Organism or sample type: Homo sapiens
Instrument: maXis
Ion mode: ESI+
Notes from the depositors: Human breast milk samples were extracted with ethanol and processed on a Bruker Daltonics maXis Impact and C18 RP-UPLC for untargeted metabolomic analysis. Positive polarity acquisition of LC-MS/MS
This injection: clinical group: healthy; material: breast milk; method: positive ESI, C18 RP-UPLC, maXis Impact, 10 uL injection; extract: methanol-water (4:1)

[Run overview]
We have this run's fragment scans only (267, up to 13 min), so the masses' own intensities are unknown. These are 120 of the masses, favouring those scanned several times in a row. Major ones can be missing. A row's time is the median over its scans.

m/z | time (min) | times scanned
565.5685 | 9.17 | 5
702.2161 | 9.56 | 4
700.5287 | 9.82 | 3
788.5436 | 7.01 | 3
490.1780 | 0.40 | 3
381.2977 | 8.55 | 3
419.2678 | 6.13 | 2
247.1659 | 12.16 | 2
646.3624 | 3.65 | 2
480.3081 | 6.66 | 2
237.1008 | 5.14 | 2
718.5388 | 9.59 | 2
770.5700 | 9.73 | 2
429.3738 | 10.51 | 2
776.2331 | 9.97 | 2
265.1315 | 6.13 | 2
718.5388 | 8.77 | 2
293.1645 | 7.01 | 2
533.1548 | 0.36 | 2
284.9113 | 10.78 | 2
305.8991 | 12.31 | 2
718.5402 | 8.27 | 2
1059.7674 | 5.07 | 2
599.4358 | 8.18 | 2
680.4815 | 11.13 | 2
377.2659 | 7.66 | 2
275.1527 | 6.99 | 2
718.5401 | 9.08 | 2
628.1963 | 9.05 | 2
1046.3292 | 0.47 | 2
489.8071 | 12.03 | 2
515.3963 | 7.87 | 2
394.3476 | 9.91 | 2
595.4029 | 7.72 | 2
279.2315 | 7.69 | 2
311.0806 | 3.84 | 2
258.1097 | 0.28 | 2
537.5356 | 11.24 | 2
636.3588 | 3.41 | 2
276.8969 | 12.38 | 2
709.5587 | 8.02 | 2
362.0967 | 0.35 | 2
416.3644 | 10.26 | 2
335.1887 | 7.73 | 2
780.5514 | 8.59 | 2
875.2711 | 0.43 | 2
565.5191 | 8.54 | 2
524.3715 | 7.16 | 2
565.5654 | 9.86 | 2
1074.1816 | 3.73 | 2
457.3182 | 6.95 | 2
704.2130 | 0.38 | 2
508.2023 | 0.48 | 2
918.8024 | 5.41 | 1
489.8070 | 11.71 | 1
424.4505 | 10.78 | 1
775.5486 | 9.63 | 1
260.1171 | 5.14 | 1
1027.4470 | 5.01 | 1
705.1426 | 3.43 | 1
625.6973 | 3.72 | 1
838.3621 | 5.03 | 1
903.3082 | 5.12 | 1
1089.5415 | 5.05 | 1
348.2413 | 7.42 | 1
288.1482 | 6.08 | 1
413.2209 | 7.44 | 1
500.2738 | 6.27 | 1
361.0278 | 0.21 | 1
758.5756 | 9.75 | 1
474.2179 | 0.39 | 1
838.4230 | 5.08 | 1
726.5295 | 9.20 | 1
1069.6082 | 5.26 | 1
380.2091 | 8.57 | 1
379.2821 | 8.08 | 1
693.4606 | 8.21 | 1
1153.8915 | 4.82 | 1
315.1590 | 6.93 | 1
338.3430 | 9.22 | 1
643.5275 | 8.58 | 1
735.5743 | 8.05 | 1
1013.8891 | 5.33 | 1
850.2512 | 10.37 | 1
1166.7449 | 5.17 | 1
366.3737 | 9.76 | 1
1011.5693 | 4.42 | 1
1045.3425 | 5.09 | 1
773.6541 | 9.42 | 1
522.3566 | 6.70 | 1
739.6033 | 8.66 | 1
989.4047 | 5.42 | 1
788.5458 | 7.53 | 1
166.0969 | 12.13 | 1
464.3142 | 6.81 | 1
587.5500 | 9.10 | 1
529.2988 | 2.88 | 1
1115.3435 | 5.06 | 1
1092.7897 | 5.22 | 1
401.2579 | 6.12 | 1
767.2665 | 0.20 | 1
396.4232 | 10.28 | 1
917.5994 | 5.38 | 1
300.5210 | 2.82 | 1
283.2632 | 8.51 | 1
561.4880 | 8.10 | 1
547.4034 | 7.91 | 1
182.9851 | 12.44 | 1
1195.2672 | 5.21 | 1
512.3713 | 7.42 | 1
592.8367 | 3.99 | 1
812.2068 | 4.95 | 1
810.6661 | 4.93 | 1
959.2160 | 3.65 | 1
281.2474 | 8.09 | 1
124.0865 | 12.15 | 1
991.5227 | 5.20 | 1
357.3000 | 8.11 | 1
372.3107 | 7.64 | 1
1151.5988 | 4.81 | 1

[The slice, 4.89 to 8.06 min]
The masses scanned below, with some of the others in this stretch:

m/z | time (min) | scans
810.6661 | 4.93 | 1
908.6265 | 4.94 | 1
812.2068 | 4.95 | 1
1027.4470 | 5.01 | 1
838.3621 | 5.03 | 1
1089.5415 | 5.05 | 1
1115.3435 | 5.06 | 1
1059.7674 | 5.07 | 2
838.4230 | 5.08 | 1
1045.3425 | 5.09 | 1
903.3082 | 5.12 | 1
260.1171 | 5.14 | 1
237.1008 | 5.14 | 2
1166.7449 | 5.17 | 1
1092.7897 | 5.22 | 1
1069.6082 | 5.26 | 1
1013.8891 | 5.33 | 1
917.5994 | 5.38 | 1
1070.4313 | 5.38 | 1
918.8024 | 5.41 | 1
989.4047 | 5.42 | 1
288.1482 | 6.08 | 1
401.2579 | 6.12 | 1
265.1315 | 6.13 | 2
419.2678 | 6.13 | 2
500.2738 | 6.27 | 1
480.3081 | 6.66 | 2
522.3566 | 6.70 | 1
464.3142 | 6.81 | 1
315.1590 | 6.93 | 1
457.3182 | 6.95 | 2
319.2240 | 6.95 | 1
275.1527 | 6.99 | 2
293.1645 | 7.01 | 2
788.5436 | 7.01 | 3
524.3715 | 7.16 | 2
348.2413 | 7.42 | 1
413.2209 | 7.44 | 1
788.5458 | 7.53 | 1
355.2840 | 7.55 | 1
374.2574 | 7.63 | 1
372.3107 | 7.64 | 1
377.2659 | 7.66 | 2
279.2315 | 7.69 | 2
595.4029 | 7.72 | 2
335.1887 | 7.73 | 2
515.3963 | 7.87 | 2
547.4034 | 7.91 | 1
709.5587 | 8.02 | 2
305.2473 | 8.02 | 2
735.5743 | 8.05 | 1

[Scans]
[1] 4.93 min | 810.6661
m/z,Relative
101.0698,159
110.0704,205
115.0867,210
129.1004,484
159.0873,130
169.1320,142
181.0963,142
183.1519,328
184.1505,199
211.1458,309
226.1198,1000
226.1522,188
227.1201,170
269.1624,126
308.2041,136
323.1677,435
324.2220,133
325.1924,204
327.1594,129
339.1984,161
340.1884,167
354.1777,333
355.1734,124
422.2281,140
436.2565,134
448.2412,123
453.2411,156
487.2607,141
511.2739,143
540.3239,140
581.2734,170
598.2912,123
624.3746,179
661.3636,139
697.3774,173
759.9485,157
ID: Small ions: 115.0867 C5H11N2O+, 110.0704 C5H8N3+. Often a marker: 110.0704 (histidine immonium); isomers are possible. Formula: undetermined. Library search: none.

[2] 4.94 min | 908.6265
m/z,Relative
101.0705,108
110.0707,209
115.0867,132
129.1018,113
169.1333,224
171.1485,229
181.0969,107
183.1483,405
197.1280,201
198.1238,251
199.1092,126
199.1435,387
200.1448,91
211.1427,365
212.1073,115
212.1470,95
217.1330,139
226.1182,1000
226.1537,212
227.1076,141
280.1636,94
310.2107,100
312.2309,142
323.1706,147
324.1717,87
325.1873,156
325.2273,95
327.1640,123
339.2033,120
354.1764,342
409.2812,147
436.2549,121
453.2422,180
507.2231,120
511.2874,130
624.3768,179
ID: Small ions: 169.1333 C9H17N2O+, 115.0867 C5H11N2O+, 110.0707 C5H8N3+, 101.0705 C4H9N2O+. Often a marker: 110.0707 (histidine immonium); isomers are possible. Formula: undetermined. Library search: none.

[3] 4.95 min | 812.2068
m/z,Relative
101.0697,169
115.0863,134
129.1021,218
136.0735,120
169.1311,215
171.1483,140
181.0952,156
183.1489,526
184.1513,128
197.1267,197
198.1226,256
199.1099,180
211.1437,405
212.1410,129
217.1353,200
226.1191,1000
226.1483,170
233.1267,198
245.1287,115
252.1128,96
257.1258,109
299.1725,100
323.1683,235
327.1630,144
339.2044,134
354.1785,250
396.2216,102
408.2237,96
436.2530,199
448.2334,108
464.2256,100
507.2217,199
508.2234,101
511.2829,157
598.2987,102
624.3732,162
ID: Small ions: 129.1021 C6H13N2O+, 115.0863 C5H11N2O+. Formula: undetermined. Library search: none.

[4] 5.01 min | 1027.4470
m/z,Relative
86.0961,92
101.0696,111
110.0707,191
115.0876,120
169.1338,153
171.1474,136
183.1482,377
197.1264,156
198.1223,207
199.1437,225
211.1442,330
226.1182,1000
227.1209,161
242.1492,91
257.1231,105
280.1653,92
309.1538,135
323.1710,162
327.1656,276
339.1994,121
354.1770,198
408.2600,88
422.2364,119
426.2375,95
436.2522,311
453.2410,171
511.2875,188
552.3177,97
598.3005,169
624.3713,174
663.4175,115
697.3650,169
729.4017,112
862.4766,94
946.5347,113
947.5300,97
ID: Small ions: 169.1338 C9H17N2O+, 110.0707 C5H8N3+, 86.0961 C5H12N+. Often a marker: 110.0707 (histidine immonium); isomers are possible. Formula: undetermined. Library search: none.

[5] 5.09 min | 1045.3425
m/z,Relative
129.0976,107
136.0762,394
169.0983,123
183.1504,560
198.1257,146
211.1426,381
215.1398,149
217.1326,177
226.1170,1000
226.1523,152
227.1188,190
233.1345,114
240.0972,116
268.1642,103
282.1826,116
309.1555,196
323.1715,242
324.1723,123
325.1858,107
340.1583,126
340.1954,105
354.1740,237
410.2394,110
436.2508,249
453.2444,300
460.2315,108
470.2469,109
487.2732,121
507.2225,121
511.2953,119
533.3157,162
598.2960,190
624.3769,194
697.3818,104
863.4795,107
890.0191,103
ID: Small ions: 136.0762 C8H10NO+. Often a marker: 136.0762 (tyrosine immonium); isomers are possible. Formula: undetermined. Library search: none.

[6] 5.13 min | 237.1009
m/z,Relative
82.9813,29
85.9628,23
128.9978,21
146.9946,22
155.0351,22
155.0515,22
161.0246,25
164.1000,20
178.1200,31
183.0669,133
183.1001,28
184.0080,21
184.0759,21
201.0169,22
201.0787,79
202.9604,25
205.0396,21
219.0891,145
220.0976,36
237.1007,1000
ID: Best ion formula, uncertain: C15H13N2O+. This scan alone may not settle the call.

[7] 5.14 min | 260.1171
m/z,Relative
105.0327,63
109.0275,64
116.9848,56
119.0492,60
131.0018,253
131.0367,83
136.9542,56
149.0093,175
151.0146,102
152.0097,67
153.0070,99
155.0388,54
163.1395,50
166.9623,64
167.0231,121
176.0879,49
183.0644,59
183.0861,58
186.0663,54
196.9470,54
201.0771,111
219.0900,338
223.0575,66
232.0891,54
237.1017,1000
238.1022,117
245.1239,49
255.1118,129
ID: Likely metal adduct ion. This scan alone may not settle the call. (p = 0.71)

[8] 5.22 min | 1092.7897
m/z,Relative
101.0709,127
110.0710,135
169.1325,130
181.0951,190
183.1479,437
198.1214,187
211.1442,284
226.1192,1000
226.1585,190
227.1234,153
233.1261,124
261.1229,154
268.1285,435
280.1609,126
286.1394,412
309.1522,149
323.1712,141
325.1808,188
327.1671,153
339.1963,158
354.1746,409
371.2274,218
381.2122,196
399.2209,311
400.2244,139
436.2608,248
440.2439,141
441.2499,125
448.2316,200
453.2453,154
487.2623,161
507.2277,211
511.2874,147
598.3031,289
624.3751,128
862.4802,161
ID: Small ions: 110.0710 C5H8N3+, 101.0709 C4H9N2O+. Formula: undetermined. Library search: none.

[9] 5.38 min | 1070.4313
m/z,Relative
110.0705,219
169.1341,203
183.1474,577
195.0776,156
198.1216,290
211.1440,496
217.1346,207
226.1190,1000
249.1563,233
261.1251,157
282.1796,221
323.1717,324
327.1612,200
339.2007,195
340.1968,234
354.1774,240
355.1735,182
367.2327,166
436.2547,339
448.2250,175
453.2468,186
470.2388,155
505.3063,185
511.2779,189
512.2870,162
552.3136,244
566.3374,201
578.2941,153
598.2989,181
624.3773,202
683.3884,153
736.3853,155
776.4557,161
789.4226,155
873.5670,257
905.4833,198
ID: Small ions: 169.1341 C9H17N2O+, 110.0705 C5H8N3+. Often a marker: 110.0705 (histidine immonium); isomers are possible. Formula: undetermined. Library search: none.

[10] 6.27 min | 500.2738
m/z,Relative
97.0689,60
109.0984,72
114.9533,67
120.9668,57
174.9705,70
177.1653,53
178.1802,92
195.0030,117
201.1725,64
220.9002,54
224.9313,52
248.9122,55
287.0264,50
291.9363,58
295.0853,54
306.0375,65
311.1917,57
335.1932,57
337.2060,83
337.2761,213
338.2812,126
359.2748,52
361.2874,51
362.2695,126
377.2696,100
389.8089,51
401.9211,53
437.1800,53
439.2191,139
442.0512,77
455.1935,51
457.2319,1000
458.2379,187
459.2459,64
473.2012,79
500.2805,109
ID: Likely the lipid LPE 18:2 (C23H44NO7P, [M+Na]+). (p = 0.76).
Peak assignments:
  m/z 195.0030 C3H9NaO6P+
  m/z 361.2874 C20H42O3P+ (loss of C3H2NNaO4)
  m/z 362.2695 C22H36NO3+
  m/z 439.2191 C21H37NaO6P+ (loss of C2H7NO)
  m/z 457.2319 C21H39NaO7P+ (loss of C2H5N)
  m/z 459.2459 C21H41NaO7P+ (loss of C2H3N)

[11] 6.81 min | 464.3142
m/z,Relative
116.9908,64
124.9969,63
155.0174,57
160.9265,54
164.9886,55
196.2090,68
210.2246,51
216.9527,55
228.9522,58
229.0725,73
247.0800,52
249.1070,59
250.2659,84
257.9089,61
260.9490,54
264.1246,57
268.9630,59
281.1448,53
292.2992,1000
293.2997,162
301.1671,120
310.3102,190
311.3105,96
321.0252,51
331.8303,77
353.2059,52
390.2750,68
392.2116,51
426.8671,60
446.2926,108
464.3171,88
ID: Tentatively the lipid LPE O-18:2 (C23H46NO6P, [M+H]+). (p = 0.59).
Peak assignments:
  m/z 292.2992 C20H38N+ (loss of C3H9O6P)
  m/z 310.3102 C20H40NO+ (loss of C3H7O5P)
  m/z 390.2750 C20H41NO4P+ (loss of C3H6O2)
  m/z 464.3171 C23H47NO6P+ (precursor)

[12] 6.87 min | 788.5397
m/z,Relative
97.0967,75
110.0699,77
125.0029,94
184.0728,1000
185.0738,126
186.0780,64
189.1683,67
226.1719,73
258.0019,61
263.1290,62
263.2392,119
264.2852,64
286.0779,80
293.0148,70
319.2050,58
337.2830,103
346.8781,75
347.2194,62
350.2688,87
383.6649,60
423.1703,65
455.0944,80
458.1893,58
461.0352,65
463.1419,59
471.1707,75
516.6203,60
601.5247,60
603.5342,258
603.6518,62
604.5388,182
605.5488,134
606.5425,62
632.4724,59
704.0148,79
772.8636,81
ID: Likely the lipid PS 36:2 (C42H78NO10P, [M+H]+). (p = 0.76).
Peak assignments:
  m/z 184.0728 C5H15NO4P+
  m/z 319.2050 C23H27O+
  m/z 347.2194 C21H31O4+
  m/z 350.2688 C21H36NO3+
  m/z 423.1703 C25H28O4P+
  m/z 603.5342 C39H71O4+ (loss of C3H8NO6P)
  m/z 604.5388 C35H75NO4P+ (loss of C7H4O6)
  m/z 605.5488 C39H73O4+ (loss of C3H6NO6P)
  m/z 606.5425 C38H72NO4+ (loss of C4H7O6P)

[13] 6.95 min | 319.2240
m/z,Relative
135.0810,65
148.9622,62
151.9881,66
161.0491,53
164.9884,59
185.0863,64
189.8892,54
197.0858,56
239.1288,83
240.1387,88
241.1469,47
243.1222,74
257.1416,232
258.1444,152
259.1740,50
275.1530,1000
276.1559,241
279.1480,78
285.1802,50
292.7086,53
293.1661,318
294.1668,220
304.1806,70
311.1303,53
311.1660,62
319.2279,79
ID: Composition C18H32NaO3+; not identified further. Another ion of the same compound would help confirm this. Some main peaks are unassigned, so the spectrum may be mixed.

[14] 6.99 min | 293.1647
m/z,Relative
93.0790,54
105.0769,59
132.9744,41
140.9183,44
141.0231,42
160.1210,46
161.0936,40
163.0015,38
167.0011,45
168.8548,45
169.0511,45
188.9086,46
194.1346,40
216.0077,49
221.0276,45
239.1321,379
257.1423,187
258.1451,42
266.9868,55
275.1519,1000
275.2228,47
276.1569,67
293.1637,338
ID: Precursor loses 2 H2O to 257.1423, 3 H2O to 239.1321. Formula: undetermined. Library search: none.

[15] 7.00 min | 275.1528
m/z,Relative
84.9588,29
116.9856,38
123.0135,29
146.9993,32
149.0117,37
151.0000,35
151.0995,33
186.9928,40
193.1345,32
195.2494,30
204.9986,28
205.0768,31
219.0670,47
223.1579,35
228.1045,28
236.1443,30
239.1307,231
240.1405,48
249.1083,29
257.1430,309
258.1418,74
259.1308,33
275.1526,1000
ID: Precursor loses H2O to 257.1430, 2 H2O to 239.1307. Formula: undetermined. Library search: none.

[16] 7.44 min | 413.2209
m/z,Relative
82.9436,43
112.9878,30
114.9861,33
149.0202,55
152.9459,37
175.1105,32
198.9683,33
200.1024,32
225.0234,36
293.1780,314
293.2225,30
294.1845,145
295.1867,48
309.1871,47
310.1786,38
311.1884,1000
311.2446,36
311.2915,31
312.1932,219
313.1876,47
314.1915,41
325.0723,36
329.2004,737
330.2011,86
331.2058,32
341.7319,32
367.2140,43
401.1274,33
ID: Ranked ion formulas (unconfirmed): C19H33N4O4S+, score 0.13. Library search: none.

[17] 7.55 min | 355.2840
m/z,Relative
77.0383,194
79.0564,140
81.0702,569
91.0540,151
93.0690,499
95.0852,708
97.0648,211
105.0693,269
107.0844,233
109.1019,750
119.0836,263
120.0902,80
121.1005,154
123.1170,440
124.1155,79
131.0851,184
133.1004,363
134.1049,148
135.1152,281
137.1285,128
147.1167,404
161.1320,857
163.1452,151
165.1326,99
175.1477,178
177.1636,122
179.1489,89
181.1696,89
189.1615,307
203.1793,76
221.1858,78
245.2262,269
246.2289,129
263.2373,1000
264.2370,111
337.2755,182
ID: Ion C21H39O4+, likely [M+H]+ of C21H38O4; structure open. (p = 0.91).
Peak assignments:
  m/z 77.0383 C6H5+
  m/z 81.0702 C6H9+
  m/z 91.0540 C7H7+
  m/z 93.0690 C7H9+
  m/z 95.0852 C7H11+
  m/z 97.0648 C6H9O+
  m/z 105.0693 C8H9+
  m/z 107.0844 C8H11+
  m/z 109.1019 C8H13+
  m/z 121.1005 C9H13+
  m/z 123.1170 C9H15+
  m/z 131.0851 C10H11+
  m/z 133.1004 C10H13+
  m/z 147.1167 C11H15+
  m/z 161.1320 C12H17+
  m/z 175.1477 C13H19+
  m/z 177.1636 C13H21+ (loss of C8H18O4)
  m/z 245.2262 C18H29+
  m/z 263.2373 C18H31O+ (loss of C3H8O3)

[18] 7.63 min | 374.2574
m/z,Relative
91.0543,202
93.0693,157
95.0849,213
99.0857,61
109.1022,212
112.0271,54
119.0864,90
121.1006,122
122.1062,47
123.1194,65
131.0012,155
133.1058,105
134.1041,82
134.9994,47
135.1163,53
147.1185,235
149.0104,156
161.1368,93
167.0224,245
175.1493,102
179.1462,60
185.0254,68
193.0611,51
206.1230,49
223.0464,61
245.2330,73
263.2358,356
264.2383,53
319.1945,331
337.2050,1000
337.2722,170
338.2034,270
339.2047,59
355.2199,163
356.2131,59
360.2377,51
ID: Small ions: 135.1163 C10H15+, 121.1006 C9H13+, 95.0849 C7H11+, 93.0693 C7H9+, 91.0543 C7H7+. Often a marker: 91.0543 (benzyl or tropylium); isomers are possible. Formula: undetermined. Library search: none.

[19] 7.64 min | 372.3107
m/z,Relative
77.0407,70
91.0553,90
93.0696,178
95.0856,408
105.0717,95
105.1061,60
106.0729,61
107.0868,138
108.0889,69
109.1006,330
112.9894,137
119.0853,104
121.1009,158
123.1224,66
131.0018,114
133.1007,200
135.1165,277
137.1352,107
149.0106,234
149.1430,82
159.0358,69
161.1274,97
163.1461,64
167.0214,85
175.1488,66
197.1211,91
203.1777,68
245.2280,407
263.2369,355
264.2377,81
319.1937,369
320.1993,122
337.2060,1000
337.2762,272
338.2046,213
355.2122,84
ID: Composition C21H42NO4+; not identified further.

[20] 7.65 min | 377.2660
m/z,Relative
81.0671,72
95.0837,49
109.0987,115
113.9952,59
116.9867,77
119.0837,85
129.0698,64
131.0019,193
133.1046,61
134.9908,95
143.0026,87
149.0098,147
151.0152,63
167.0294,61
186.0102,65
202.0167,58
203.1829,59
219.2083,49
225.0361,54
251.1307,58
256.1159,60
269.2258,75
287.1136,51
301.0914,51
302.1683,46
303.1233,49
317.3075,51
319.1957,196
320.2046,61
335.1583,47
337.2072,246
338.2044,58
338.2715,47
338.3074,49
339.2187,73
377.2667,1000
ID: Composition C21H38NaO4+; not identified further. Another ion of the same compound would help confirm this.

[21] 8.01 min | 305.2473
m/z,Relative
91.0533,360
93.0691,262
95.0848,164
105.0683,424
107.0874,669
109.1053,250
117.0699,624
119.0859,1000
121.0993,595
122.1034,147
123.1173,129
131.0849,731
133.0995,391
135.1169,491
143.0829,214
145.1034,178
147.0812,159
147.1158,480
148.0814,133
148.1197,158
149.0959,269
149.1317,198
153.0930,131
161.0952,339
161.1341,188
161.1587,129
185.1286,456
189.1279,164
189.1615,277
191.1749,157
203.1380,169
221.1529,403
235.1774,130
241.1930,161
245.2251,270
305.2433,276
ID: Composition C20H33O2+; not identified further. (p = 1.00).
Peak assignments:
  m/z 91.0533 C7H7+
  m/z 93.0691 C7H9+
  m/z 95.0848 C7H11+
  m/z 117.0699 C9H9+ (loss of C11H24O2)
  m/z 119.0859 C9H11+ (loss of C11H22O2)
  m/z 123.1173 C9H15+ (loss of C11H18O2)
  m/z 131.0849 C10H11+ (loss of C10H22O2)
  m/z 135.1169 C10H15+ (loss of C10H18O2)
  m/z 147.0812 C10H11O+ (loss of C10H22O)
  m/z 147.1158 C11H15+ (loss of C9H18O2)
  m/z 149.0959 C10H13O+ (loss of C10H20O)
  m/z 149.1317 C11H17+ (loss of C9H16O2)
  m/z 161.0952 C11H13O+ (loss of C9H20O)
  m/z 189.1279 C13H17O+ (loss of C7H16O)
  m/z 221.1529 C14H21O2+ (loss of C6H12)
  m/z 245.2251 C18H29+ (loss of C2H4O2)

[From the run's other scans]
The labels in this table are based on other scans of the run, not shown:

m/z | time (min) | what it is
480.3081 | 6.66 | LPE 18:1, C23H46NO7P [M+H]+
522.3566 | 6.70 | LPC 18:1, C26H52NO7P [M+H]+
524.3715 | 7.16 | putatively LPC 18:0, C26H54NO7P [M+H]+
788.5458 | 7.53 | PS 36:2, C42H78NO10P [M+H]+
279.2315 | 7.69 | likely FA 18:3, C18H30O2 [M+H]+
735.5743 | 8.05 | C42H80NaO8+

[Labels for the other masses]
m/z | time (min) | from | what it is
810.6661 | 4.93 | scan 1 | unassigned
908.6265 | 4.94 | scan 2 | unassigned
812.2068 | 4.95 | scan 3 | unassigned
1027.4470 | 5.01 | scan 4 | unassigned
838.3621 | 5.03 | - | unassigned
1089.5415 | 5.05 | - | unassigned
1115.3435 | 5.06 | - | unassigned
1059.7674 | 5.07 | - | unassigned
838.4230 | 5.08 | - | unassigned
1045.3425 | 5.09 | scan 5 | unassigned
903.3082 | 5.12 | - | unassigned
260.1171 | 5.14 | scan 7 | probably a metal adduct ion
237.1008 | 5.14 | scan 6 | tentatively C15H13N2O+
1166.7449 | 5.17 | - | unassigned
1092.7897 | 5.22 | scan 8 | unassigned
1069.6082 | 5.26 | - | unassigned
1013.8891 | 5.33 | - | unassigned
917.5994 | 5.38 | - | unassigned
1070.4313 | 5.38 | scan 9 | unassigned
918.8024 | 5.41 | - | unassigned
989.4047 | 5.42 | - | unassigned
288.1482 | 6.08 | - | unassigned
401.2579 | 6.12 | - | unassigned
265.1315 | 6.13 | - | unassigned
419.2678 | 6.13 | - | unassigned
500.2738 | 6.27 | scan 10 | likely LPE 18:2, C23H44NO7P [M+Na]+
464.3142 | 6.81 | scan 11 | tentatively LPE O-18:2, C23H46NO6P [M+H]+
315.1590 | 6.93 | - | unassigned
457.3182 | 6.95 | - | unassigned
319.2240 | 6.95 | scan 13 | probably C18H32NaO3+ (the spectrum may be mixed)
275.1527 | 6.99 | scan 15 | unassigned
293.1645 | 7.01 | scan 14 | unassigned
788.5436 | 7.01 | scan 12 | likely PS 36:2, C42H78NO10P [M+H]+
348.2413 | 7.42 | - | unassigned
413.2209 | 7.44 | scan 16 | unassigned
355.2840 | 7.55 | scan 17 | probably C21H38O4 [M+H]+
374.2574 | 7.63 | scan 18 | unassigned
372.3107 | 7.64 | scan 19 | probably C21H42NO4+
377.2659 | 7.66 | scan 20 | probably C21H38NaO4+
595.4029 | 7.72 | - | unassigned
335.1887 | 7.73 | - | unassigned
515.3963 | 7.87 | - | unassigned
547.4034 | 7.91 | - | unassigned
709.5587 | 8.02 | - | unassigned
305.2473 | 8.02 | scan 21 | C20H33O2+